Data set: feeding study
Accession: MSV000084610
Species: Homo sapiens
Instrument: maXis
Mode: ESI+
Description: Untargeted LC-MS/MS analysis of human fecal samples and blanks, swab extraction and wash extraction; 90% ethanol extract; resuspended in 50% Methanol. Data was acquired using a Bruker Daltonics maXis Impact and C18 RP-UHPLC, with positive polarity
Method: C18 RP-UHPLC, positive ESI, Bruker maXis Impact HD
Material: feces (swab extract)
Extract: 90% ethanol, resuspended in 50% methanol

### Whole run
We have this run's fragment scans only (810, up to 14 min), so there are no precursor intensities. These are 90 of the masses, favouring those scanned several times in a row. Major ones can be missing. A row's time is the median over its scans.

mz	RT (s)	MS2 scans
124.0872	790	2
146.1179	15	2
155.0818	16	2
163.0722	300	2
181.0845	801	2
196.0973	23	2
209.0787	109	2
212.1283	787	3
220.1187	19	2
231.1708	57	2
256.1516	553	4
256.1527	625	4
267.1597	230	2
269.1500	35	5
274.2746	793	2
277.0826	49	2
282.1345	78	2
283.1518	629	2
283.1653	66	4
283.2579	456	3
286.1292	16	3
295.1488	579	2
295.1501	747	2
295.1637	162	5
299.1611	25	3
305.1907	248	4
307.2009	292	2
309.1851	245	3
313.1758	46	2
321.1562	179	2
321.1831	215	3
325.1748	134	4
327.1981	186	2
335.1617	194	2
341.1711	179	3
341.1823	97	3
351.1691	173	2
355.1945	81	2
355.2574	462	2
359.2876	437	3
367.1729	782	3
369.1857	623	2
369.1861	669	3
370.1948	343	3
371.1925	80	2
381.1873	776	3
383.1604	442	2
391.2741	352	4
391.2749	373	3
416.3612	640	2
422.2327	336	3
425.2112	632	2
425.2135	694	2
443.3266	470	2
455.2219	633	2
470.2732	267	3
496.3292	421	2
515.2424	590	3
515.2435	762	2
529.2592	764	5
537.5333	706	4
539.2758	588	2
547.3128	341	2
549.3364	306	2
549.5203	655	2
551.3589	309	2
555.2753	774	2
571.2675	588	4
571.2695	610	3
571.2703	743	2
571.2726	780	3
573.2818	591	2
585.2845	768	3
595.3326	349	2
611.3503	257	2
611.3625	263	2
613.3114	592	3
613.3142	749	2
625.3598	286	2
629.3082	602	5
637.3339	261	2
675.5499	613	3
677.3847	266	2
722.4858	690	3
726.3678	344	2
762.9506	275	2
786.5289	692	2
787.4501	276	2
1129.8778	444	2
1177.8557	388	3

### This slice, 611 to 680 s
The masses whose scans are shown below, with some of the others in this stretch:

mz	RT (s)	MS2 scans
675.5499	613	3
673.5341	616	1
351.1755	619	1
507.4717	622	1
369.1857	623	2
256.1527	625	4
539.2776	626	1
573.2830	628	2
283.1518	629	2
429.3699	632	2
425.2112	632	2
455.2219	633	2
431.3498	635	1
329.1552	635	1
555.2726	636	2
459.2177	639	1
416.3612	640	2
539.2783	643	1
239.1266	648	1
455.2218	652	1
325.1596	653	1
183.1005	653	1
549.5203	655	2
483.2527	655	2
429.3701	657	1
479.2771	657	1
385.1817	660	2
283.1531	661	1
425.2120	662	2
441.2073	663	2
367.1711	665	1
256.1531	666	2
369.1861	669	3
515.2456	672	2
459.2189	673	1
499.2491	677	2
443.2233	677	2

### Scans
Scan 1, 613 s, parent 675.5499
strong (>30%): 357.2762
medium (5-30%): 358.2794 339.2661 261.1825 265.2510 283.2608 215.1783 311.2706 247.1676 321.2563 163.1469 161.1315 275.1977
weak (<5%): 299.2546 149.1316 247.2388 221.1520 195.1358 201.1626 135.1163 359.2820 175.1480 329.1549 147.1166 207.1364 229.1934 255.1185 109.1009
Ion formula C42H75O6+; adduct and structure open. Class: Steroids and steroid derivatives.
Peak assignments: 357.2762 C24H37O2+; 339.2661 C24H35O+; 321.2563 C24H33+; 311.2706 C23H35+; 283.2608 C18H35O2+; 275.1977 C18H27O2+; 265.2510 C18H33O+; 261.1825 C17H25O2+; 247.1676 C16H23O2+; 221.1520 C14H21O2+; 215.1783 C16H23+; 201.1626 C15H21+; 163.1469 C12H19+; 161.1315 C12H17+; 149.1316 C11H17+

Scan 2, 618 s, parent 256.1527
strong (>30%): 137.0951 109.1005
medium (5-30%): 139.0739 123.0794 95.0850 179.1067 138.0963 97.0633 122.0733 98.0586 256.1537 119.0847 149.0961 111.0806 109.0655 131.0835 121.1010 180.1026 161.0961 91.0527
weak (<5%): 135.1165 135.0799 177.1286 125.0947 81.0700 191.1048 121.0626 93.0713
Ion formula C13H22NO4+; adduct and structure open.
Peak assignments: 256.1537 precursor; 191.1048 C12H15O2+; 180.1026 C10H14NO2+ (loss of C3H8O2); 179.1067 C11H15O2+ (loss of C2H7NO2); 177.1286 C12H17O+ (loss of CH5NO3); 161.0961 C11H13O+; 149.0961 C10H13O+; 139.0739 C8H11O2+; 137.0951 C9H13O+; 135.1165 C10H15+; 135.0799 C9H11O+; 125.0947 C8H13O+; 121.1010 C9H13+; 119.0847 C9H11+; 111.0806 C7H11O+; 109.1005 C8H13+; 109.0655 C7H9O+; 98.0586 C5H8NO+; 97.0633 C6H9O+; 95.0850 C7H11+; 91.0527 C7H7+; 81.0700 C6H9+

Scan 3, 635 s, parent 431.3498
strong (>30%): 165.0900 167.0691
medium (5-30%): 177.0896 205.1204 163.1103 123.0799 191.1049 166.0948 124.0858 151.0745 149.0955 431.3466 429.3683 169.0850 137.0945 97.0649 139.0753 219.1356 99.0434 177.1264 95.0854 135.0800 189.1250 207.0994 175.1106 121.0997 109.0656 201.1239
Tentative composition C28H47O3+. A better scan would help confirm this.
Chance of each structure for C28H46O3 [M+H]+: 0.06 CC1=C(C)C2=C(CCC(C)(CCCC(C)CCCC(C)CCCC(C)C)O2)C(=O)C1=O; 0.03 CC(=CCC1=C(O)C(C)=C(C)C(=O)C1=O)CCCC(C)CCCC(C)CCCC(C)C; 0.03 Cc1c(O)cc2c(c1C)OC(C)(CCCC(C)CCCC(C)CCCC(C)C)CC2=O; 0.88 none of these
Peak assignments: 207.0994 C12H15O3+; 205.1204 C13H17O2+; 191.1049 C12H15O2+; 177.1264 C12H17O+; 177.0896 C11H13O2+; 175.1106 C12H15O+; 169.0850 C9H13O3+; 167.0691 C9H11O3+; 165.0900 C10H13O2+; 163.1103 C11H15O+; 151.0745 C9H11O2+; 149.0955 C10H13O+; 139.0753 C8H11O2+; 137.0945 C9H13O+; 135.0800 C9H11O+; 121.0997 C9H13+; 109.0656 C7H9O+; 99.0434 C5H7O2+; 97.0649 C6H9O+; 95.0854 C7H11+

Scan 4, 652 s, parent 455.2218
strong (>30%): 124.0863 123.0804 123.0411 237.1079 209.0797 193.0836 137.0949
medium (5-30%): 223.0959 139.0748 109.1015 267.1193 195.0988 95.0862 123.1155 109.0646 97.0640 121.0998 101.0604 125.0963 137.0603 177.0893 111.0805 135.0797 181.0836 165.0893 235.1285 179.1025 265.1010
Tentative composition C21H36NaO9+. This spectrum alone may not be enough to confirm it.
Peak assignments: 267.1193 C12H20NaO5+; 237.1079 C11H18NaO4+; 235.1285 C12H20NaO3+; 195.0988 C9H16NaO3+; 193.0836 C9H14NaO3+; 181.0836 C8H14NaO3+; 179.1025 C9H16NaO2+; 139.0748 C8H11O2+; 137.0603 C8H9O2+; 125.0963 C8H13O+; 123.0411 C5H8NaO2+; 111.0805 C7H11O+; 109.1015 C8H13+; 109.0646 C7H9O+; 101.0604 C5H9O2+; 95.0862 C7H11+

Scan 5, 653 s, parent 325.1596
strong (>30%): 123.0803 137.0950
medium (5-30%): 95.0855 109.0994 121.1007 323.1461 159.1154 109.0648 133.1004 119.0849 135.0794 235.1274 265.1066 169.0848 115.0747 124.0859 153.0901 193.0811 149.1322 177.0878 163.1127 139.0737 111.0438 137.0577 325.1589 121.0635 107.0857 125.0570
Unassigned.

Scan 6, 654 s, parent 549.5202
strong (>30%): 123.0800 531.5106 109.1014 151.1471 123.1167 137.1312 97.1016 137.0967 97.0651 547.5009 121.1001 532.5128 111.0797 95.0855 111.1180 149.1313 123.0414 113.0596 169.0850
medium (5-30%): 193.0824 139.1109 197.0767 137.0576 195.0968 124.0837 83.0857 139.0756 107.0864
Precursor loses H2O to 531.5106. Tentative formulas, best first: C36H69O3+ 0.82. If C36H69O3+: assigned ions: 531.5106 C36H67O2+, 169.0850 C9H13O3+, 151.1471 C11H19+, 149.1313 C11H17+, 139.1109 C9H15O+, 139.0756 C8H11O2+, 137.1312 C10H17+, 137.0967 C9H13O+, 123.1167 C9H15+, 121.1001 C9H13+, 113.0596 C6H9O2+, 111.1180 C8H15+, 111.0797 C7H11O+, 109.1014 C8H13+, 107.0864 C8H11+, 97.1016 C7H13+, 97.0651 C6H9O+, 95.0855 C7H11+, 83.0857 C6H11+.

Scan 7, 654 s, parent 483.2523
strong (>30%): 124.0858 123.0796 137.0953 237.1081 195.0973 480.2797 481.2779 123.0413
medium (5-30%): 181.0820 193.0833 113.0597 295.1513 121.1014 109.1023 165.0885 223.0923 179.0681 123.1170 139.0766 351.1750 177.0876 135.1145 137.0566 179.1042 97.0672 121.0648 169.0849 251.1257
Fragments with one fitting formula: 121.1014 C9H13+, 109.1023 C8H13+.

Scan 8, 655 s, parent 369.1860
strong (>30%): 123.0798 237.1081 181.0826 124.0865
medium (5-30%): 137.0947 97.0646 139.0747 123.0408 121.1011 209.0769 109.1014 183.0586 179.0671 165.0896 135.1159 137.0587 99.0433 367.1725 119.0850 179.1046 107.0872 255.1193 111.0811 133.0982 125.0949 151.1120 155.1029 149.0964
Fragments with one fitting formula: 109.1014 C8H13+, 107.0872 C8H11+.

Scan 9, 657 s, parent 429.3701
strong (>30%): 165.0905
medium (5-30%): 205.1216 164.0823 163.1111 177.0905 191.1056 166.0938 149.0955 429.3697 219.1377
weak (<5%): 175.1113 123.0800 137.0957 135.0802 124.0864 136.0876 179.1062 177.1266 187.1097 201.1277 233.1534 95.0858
C29H49O2+; most likely C29H48O2 as [M+H]+. No structure assigned. Class: Prenol lipids.
Peak assignments: 429.3697 precursor; 219.1377 C14H19O2+; 205.1216 C13H17O2+; 191.1056 C12H15O2+; 177.0905 C11H13O2+; 175.1113 C12H15O+; 165.0905 C10H13O2+; 163.1111 C11H15O+; 149.0955 C10H13O+; 137.0957 C9H13O+

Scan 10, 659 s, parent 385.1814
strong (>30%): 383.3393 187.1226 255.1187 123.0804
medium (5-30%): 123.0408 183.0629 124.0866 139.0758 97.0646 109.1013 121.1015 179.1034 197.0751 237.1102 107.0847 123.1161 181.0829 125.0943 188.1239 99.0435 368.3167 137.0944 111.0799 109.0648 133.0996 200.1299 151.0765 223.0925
Fragments with one fitting formula: 121.1015 C9H13+.

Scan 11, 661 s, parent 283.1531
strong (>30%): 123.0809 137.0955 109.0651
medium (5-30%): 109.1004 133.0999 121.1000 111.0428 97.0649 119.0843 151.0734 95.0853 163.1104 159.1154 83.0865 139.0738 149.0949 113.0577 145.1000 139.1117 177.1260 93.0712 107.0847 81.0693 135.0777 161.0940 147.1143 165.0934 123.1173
[M+H]+ of C15H22O5, probably artemisinin, CC1CCC2C(C)C(=O)OC3OC4(C)CCC1C32OO4.
Chance of each structure for C15H22O5 [M+H]+: 0.72 artemisinin, CC1CCC2C(C)C(=O)OC3OC4(C)CCC1C32OO4; 0.05 CC1CCC2CC(=O)OC3(C)OC4(C)CCC1C23OO4; 0.04 CC1CCC23OOC(C)(O2)C2OC3(C1)C(C)C(=O)C2C; 0.03 CC1COC2OC3(C)CCC4C(C)C(=O)CC1C24OO3; 0.16 none of these
Peak assignments: 177.1260 C12H17O+; 163.1104 C11H15O+; 159.1154 C12H15+; 149.0949 C10H13O+; 145.1000 C11H13+; 139.1117 C9H15O+; 139.0738 C8H11O2+; 137.0955 C9H13O+; 133.0999 C10H13+; 123.1173 C9H15+; 121.1000 C9H13+; 119.0843 C9H11+; 111.0428 C6H7O2+; 109.1004 C8H13+; 109.0651 C7H9O+; 107.0847 C8H11+; 97.0649 C6H9O+; 95.0853 C7H11+; 93.0712 C7H9+; 83.0865 C6H11+; 81.0693 C6H9+

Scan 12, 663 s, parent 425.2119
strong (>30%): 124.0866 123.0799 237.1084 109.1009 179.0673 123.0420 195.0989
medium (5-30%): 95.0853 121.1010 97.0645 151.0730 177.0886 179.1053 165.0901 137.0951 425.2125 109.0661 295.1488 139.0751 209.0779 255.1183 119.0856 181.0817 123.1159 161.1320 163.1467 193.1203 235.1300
Fragments with one fitting formula: 109.0661 C7H9O+. Tentative formulas, best first: C17H33N2O10+ 0.12; C20H34NaO8+ 0.10.

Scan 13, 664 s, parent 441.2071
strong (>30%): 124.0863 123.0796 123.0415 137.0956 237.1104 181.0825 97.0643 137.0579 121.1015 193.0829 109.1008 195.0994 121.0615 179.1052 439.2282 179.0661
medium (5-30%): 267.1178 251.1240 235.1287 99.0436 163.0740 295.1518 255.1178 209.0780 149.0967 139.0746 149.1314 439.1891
Precursor loses C6H10O4 to 295.1518. Fragments with one fitting formula: 121.1015 C9H13+. Tentative formulas, best first: C20H34NaO9+ 0.08.

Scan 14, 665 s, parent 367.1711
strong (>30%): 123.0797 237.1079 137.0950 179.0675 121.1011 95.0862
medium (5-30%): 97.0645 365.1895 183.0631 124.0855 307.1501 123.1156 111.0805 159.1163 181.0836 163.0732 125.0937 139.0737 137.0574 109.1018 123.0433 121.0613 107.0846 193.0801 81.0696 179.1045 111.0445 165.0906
Precursor loses C2H4O2 to 307.1501. Fragments with one fitting formula: 109.1018 C8H13+, 95.0862 C7H11+. Tentative formulas, best first: C17H28NaO7+ 0.08.

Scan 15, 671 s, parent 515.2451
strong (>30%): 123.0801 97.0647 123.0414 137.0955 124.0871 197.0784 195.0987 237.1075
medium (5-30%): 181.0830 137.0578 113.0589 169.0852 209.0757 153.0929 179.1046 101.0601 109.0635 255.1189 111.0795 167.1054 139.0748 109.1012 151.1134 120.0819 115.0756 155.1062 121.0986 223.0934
Tentative composition C21H35N6O9+. This spectrum alone may not be enough to confirm it.
Peak assignments: 209.0757 C6H13N2O6+; 179.1046 C7H11N6+; 169.0852 C9H13O3+; 155.1062 C9H15O2+; 151.1134 C10H15O+; 139.0748 C8H11O2+; 137.0955 C9H13O+; 124.0871 C6H10N3+; 121.0986 C4H13N2O2+; 120.0819 C8H10N+; 115.0756 C6H11O2+; 113.0589 C6H9O2+; 111.0795 C7H11O+; 109.1012 C8H13+; 101.0601 C5H9O2+; 97.0647 C6H9O+

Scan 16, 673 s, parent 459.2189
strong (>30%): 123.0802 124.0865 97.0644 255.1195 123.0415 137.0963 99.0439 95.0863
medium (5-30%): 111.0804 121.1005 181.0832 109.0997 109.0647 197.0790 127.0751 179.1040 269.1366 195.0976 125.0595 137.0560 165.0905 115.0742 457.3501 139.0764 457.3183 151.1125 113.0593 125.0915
Fragments with one fitting formula: 95.0863 C7H11+. Tentative formulas, best first: C20H36NaO10+ 0.11.

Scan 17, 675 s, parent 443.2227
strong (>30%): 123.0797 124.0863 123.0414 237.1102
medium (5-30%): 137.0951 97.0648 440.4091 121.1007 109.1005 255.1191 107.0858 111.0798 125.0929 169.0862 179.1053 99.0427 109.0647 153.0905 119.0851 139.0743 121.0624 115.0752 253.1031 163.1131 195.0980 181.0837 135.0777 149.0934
Fragments with one fitting formula: 107.0858 C8H11+. Tentative formulas, best first: C20H36NaO9+ 0.08.

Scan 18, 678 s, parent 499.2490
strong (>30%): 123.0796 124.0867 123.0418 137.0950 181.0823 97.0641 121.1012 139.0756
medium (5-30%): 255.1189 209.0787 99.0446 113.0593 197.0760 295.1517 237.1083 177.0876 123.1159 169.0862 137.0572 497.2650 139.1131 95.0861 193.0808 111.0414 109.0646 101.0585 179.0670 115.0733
Tentative composition C23H40NaO10+.
Peak assignments: 237.1083 C11H18NaO4+; 181.0823 C8H14NaO3+; 179.0670 C8H12NaO3+; 177.0876 C9H14NaO2+; 169.0862 C9H13O3+; 139.1131 C9H15O+; 139.0756 C8H11O2+; 137.0572 C6H10NaO2+; 123.0418 C5H8NaO2+; 121.1012 C9H13+; 113.0593 C6H9O2+; 111.0414 C4H8NaO2+; 109.0646 C7H9O+; 101.0585 C5H9O2+; 99.0446 C5H7O2+; 95.0861 C7H11+

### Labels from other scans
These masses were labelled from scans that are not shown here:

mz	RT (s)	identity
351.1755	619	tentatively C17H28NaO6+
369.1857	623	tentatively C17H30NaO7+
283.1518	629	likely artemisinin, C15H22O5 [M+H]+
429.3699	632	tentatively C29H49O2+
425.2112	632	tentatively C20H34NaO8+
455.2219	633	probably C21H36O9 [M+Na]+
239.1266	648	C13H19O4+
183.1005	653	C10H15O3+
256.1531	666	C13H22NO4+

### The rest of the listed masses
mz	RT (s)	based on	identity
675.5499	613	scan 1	C42H75O6+
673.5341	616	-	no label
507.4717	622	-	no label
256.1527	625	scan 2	C13H22NO4+
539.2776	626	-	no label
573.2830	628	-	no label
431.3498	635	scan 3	tentatively C28H47O3+
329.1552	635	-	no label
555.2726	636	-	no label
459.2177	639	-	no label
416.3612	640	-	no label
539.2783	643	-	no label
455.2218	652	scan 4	tentatively C21H36NaO9+
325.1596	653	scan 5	no label
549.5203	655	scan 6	no label
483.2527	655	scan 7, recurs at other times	no label (perhaps background, or a peak's tail)
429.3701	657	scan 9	probably C29H48O2 [M+H]+
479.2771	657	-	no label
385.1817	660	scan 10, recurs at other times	no label (perhaps background, or a peak's tail)
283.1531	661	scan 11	likely artemisinin, C15H22O5 [M+H]+
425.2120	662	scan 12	no label
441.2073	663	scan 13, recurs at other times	no label (perhaps background, or a peak's tail)
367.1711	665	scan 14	no label
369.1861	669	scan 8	no label
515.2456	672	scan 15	tentatively C21H35N6O9+
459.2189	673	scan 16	no label
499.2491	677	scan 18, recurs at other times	tentatively C23H40NaO10+ (perhaps background, or a peak's tail)
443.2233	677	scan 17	no label